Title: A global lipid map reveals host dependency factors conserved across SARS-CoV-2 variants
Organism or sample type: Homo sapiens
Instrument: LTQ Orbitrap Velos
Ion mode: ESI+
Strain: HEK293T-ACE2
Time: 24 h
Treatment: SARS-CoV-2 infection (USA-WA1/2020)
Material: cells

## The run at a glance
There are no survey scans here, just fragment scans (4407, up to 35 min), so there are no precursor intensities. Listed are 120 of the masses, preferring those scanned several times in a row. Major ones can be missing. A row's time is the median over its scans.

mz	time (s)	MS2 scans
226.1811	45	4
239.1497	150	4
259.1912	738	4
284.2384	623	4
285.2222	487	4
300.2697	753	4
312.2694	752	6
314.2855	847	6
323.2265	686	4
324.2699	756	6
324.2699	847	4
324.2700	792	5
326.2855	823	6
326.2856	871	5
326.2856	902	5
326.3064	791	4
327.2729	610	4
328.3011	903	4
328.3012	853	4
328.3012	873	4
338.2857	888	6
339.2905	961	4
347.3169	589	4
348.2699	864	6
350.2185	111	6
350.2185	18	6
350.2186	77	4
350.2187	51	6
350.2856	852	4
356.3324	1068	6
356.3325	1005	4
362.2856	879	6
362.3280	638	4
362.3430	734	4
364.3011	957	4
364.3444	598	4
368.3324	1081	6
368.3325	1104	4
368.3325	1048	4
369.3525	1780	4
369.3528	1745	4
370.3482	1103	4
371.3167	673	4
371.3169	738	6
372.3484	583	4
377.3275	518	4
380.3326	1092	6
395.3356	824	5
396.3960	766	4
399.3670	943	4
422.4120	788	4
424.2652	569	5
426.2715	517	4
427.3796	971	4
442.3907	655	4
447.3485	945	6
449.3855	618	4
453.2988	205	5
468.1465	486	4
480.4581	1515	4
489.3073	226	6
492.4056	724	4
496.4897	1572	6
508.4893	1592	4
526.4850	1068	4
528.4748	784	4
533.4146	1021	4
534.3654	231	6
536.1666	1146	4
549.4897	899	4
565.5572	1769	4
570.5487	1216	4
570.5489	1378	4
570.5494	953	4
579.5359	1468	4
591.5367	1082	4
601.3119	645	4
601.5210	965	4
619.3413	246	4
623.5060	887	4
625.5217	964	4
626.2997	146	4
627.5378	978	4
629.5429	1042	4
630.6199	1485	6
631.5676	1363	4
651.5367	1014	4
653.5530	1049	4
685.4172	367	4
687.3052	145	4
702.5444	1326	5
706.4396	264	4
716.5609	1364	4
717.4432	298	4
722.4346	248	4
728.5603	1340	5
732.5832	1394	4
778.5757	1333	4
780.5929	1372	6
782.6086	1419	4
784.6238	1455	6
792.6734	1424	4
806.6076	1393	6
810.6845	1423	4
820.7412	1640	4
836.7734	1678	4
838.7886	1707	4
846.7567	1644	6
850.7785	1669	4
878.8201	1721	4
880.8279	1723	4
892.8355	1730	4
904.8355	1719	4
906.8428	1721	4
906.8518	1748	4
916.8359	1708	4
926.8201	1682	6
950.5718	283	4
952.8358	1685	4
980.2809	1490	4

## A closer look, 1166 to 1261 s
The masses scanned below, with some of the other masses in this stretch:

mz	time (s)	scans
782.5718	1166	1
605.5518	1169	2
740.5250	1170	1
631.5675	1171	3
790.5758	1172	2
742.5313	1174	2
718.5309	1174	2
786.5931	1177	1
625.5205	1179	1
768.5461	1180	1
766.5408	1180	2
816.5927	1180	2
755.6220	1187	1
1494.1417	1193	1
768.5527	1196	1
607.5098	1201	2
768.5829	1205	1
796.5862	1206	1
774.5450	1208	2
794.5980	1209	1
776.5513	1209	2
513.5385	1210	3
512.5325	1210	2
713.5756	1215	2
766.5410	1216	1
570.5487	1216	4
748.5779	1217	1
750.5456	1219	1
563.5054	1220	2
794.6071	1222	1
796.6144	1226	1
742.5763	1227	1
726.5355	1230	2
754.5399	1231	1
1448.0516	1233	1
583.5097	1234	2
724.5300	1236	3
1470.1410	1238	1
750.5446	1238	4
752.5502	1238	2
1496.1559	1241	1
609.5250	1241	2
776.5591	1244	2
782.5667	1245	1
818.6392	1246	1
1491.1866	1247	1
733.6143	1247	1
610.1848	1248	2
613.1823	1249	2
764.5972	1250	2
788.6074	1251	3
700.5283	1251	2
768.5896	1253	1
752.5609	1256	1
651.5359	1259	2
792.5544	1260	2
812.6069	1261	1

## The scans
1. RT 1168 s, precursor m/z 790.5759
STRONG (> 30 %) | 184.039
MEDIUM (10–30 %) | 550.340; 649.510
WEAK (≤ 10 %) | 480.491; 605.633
Tentative composition C46H81NO7P+. A better scan would help confirm this.

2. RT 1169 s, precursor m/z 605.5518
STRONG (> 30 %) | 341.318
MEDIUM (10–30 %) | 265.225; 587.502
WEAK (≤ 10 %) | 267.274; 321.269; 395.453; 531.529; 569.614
Composition C39H73O4+; not identified further. A better scan would help confirm this. Much of the strong signal is not assigned to this ion.

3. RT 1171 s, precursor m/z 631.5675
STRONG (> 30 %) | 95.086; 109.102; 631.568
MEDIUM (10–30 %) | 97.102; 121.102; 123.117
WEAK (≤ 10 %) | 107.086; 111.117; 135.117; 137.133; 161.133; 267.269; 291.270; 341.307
Ion C41H75O4+, likely [M+H-H2O]+ of C41H76O5; structure open. (p = 0.89). Likely class: Glycerolipids.
Assigned peaks: 95.086 C7H11+ | 97.102 C7H13+ | 107.086 C8H11+ | 109.102 C8H13+ | 111.117 C8H15+ | 121.102 C9H13+ | 123.117 C9H15+ | 135.117 C10H15+ | 137.133 C10H17+ | 161.133 C12H17+ | 267.269 C18H35O+ | 291.270 C20H35O+ | 341.307 C21H41O3+ | 631.568 C41H75O4+ (precursor)

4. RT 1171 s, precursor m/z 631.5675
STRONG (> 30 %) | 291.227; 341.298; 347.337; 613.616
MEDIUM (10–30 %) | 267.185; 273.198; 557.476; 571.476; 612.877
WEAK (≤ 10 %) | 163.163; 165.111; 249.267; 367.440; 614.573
Tentative composition C41H75O4+. Much of the strong signal is not assigned to this ion.

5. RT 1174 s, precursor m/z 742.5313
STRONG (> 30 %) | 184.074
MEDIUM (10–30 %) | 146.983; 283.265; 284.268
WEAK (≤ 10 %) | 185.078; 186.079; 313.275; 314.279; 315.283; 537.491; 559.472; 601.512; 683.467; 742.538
Composition C41H75NO8P+; not identified further. What was isolated is the M+2 isotope of that ion. (p = 0.90)

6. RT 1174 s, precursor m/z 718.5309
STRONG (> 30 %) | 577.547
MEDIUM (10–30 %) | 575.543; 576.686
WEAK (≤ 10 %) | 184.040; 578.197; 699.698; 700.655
Tentative composition C39H75NO8P+. What was isolated is the M+2 isotope of that ion. (p = 0.85)

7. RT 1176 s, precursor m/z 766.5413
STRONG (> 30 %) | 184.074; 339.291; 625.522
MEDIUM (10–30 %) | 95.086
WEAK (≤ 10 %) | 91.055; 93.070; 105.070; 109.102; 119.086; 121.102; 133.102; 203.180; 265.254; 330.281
Composition C43H77NO8P+; not identified further. (p = 1.00).
Assigned peaks: 91.055 C7H7+ | 93.070 C7H9+ | 95.086 C7H11+ | 105.070 C8H9+ | 109.102 C8H13+ | 119.086 C9H11+ | 121.102 C9H13+ | 133.102 C10H13+ | 184.074 C5H15NO4P+ | 203.180 C15H23+ | 265.254 C18H33O+ | 330.281 C22H36NO+ | 339.291 C21H39O3+ | 625.522 C41H69O4+

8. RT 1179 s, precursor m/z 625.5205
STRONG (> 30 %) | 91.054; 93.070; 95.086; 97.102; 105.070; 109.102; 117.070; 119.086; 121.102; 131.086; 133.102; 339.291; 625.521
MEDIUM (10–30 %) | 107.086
Composition C41H69O4+; not identified further. (p = 0.98).
Assigned peaks: 91.054 C7H7+ | 93.070 C7H9+ | 95.086 C7H11+ | 97.102 C7H13+ | 105.070 C8H9+ | 107.086 C8H11+ | 109.102 C8H13+ | 117.070 C9H9+ | 119.086 C9H11+ | 121.102 C9H13+ | 131.086 C10H11+ | 133.102 C10H13+ | 339.291 C21H39O3+ | 625.521 C41H69O4+ (precursor)

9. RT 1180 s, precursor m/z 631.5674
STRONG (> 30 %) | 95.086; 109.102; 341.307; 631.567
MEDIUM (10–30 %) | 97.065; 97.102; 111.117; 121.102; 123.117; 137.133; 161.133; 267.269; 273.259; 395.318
Ion C41H75O4+, likely [M+H-H2O]+ of C41H76O5; structure open. (p = 0.91). Likely class: Glycerolipids.
Assigned peaks: 95.086 C7H11+ | 97.065 C6H9O+ | 97.102 C7H13+ | 109.102 C8H13+ | 111.117 C8H15+ | 121.102 C9H13+ | 123.117 C9H15+ | 137.133 C10H17+ | 161.133 C12H17+ | 267.269 C18H35O+ | 273.259 C20H33+ | 341.307 C21H41O3+ | 395.318 C24H43O4+ | 631.567 C41H75O4+ (precursor)

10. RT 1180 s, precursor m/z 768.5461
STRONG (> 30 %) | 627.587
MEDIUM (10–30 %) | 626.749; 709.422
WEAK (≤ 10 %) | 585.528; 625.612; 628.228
Composition C43H77NO8P+; not identified further. What was isolated is the M+2 isotope of that ion.

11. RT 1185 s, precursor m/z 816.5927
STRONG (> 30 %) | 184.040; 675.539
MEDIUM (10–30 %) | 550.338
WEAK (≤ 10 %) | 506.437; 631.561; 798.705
Tentative composition C48H83NO7P+. (p = 0.59).
Assigned peaks: 184.040 C11H6NO2+ | 675.539 C45H71O4+

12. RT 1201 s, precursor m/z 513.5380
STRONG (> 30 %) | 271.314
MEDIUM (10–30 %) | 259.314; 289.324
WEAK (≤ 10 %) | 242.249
Reads as inorganic or metal-containing ion. A better scan would help confirm this. (p = 0.78)

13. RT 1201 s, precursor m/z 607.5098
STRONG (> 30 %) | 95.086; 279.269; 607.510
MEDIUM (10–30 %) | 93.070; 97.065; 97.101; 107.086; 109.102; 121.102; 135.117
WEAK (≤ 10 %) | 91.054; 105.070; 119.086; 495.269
Tentative composition C41H67O3+.
Assigned peaks: 91.054 C7H7+ | 93.070 C7H9+ | 95.086 C7H11+ | 97.065 C6H9O+ | 97.101 C7H13+ | 105.070 C8H9+ | 107.086 C8H11+ | 109.102 C8H13+ | 119.086 C9H11+ | 121.102 C9H13+ | 135.117 C10H15+ | 279.269 C19H35O+ | 607.510 C41H67O3+ (precursor)

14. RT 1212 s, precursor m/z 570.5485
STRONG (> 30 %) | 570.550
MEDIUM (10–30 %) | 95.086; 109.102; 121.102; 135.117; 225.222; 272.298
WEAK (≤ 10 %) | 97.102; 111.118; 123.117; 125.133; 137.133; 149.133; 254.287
Tentative composition C35H72NO4+. A better scan would help confirm this. (p = 0.64).
Assigned peaks: 95.086 C7H11+ | 97.102 C7H13+ | 109.102 C8H13+ | 111.118 C8H15+ | 121.102 C9H13+ | 123.117 C9H15+ | 125.133 C9H17+ | 135.117 C10H15+ | 137.133 C10H17+ | 149.133 C11H17+ | 225.222 C15H29O+ | 570.550 C35H72NO4+ (precursor)

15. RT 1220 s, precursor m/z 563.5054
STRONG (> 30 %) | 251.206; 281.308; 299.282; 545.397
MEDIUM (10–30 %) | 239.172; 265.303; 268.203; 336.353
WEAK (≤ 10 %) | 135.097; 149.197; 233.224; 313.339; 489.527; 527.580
Composition C36H67O4+; not identified further. A better scan would help confirm this. Much of the strong signal is not assigned to this ion.

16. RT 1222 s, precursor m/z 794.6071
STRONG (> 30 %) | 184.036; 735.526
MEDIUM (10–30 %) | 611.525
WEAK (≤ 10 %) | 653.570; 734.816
Tentative composition C46H85NO7P+. A better scan would help confirm this.

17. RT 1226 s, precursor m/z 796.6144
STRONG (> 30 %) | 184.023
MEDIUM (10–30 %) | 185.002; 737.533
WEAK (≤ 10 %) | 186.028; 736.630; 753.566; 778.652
Tentative composition C46H85NO7P+. What was isolated is the M+2 isotope of that ion.

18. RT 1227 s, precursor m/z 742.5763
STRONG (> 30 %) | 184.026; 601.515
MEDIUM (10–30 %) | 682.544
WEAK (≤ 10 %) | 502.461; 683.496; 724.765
Tentative composition C42H81NO7P+. A better scan would help confirm this. (p = 0.79)

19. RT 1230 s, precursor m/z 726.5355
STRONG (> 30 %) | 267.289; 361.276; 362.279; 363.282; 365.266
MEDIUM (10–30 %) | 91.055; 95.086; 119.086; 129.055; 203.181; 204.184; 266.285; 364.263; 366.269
Fragments with one fitting formula: 129.055 C6H9O3+, 119.086 C9H11+, 95.086 C7H11+, 91.055 C7H7+. Commonly read as 91.055 (benzyl or tropylium), though other structures fit. Formula: undetermined. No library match.

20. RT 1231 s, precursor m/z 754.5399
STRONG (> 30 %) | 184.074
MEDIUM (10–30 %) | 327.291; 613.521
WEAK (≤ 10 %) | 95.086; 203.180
Composition C42H77NO8P+; not identified further. (p = 1.00). Likely class: Glycerophospholipids.
Assigned peaks: 184.074 C5H15NO4P+ | 327.291 C20H39O3+ | 613.521 C40H69O4+

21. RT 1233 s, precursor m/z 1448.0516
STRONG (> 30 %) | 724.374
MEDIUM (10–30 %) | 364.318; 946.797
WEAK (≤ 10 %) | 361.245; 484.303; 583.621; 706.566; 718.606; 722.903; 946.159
Tentative composition C82H149N2O14P2+. This ion alone may not settle the call. Much of the strong signal is not assigned to this ion.

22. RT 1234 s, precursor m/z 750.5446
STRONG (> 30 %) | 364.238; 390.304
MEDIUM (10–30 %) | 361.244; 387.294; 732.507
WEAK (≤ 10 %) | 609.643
Tentative composition C43H77NO7P+.

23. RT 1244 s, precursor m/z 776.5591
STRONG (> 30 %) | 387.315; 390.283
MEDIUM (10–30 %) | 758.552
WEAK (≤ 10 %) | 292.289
Tentative composition C45H79NO7P+.

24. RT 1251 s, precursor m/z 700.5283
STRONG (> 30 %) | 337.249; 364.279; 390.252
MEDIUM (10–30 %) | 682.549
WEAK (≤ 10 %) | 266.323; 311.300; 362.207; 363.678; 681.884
Composition C39H75NO7P+; not identified further. A better scan would help confirm this. (p = 0.97)

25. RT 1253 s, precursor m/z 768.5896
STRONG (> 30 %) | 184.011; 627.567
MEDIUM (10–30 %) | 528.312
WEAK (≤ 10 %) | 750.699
Tentative composition C42H84NNaO7P+. A better scan would help confirm this.

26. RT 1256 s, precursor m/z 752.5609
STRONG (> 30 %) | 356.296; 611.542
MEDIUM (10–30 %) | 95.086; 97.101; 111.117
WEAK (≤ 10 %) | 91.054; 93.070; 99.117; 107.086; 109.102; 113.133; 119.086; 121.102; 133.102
[M+H]+ of PE O-38:5, C43H78NO7P. (p = 0.90).
Assigned peaks: 91.054 C7H7+ | 93.070 C7H9+ | 95.086 C7H11+ | 97.101 C7H13+ | 99.117 C7H15+ | 107.086 C8H11+ | 109.102 C8H13+ | 111.117 C8H15+ | 113.133 C8H17+ | 119.086 C9H11+ | 121.102 C9H13+ | 133.102 C10H13+ | 356.296 C24H38NO+ | 611.542 C41H71O3+

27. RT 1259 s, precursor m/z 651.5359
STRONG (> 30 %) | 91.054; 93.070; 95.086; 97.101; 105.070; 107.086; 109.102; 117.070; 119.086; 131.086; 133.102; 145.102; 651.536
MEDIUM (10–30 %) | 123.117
Composition C43H71O4+; not identified further. (p = 0.97).
Assigned peaks: 91.054 C7H7+ | 93.070 C7H9+ | 95.086 C7H11+ | 97.101 C7H13+ | 105.070 C8H9+ | 107.086 C8H11+ | 109.102 C8H13+ | 117.070 C9H9+ | 119.086 C9H11+ | 123.117 C9H15+ | 131.086 C10H11+ | 133.102 C10H13+ | 145.102 C11H13+ | 651.536 C43H71O4+ (precursor)

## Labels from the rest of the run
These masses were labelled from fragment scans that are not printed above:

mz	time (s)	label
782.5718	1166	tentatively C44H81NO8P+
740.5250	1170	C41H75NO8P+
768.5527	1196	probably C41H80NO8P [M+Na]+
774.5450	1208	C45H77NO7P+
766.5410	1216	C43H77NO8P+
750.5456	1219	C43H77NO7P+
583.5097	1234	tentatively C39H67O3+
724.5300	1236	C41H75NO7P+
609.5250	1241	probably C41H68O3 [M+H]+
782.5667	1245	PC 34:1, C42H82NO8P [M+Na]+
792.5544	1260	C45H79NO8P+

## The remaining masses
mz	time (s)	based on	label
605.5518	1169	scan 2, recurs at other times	probably C39H73O4+ (the spectrum may be mixed) (perhaps background, or a peak's tail)
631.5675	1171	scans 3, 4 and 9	probably C41H76O5 [M+H-H2O]+
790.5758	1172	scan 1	tentatively C46H81NO7P+
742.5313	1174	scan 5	perhaps an isotope peak of C41H75NO8P+
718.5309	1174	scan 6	perhaps an isotope peak of C39H75NO8P+
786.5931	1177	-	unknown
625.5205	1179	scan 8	C41H69O4+
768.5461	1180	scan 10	perhaps an isotope peak of C43H77NO8P+
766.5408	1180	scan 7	C43H77NO8P+
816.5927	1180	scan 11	tentatively C48H83NO7P+
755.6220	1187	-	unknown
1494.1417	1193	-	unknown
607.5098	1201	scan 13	tentatively C41H67O3+
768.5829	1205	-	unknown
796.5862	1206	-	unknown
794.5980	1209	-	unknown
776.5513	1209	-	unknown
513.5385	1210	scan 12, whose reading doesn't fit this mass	unknown
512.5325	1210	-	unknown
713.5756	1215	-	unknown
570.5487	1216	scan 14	tentatively C35H72NO4+
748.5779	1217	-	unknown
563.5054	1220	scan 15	probably C36H67O4+ (the spectrum may be mixed)
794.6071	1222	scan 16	tentatively C46H85NO7P+
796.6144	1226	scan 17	perhaps an isotope peak of C46H85NO7P+
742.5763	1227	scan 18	tentatively C42H81NO7P+
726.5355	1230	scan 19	unknown
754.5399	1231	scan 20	C42H77NO8P+
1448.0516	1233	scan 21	tentatively C82H149N2O14P2+ (the spectrum may be mixed)
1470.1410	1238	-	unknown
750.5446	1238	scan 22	tentatively C43H77NO7P+
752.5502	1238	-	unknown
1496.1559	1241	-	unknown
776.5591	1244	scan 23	tentatively C45H79NO7P+
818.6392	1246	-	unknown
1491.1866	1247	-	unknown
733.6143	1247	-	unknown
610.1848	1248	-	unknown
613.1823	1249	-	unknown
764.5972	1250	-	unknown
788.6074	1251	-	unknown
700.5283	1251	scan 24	probably C39H75NO7P+
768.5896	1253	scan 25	tentatively C42H84NNaO7P+
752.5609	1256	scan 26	PE O-38:5, C43H78NO7P [M+H]+
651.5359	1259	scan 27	C43H71O4+
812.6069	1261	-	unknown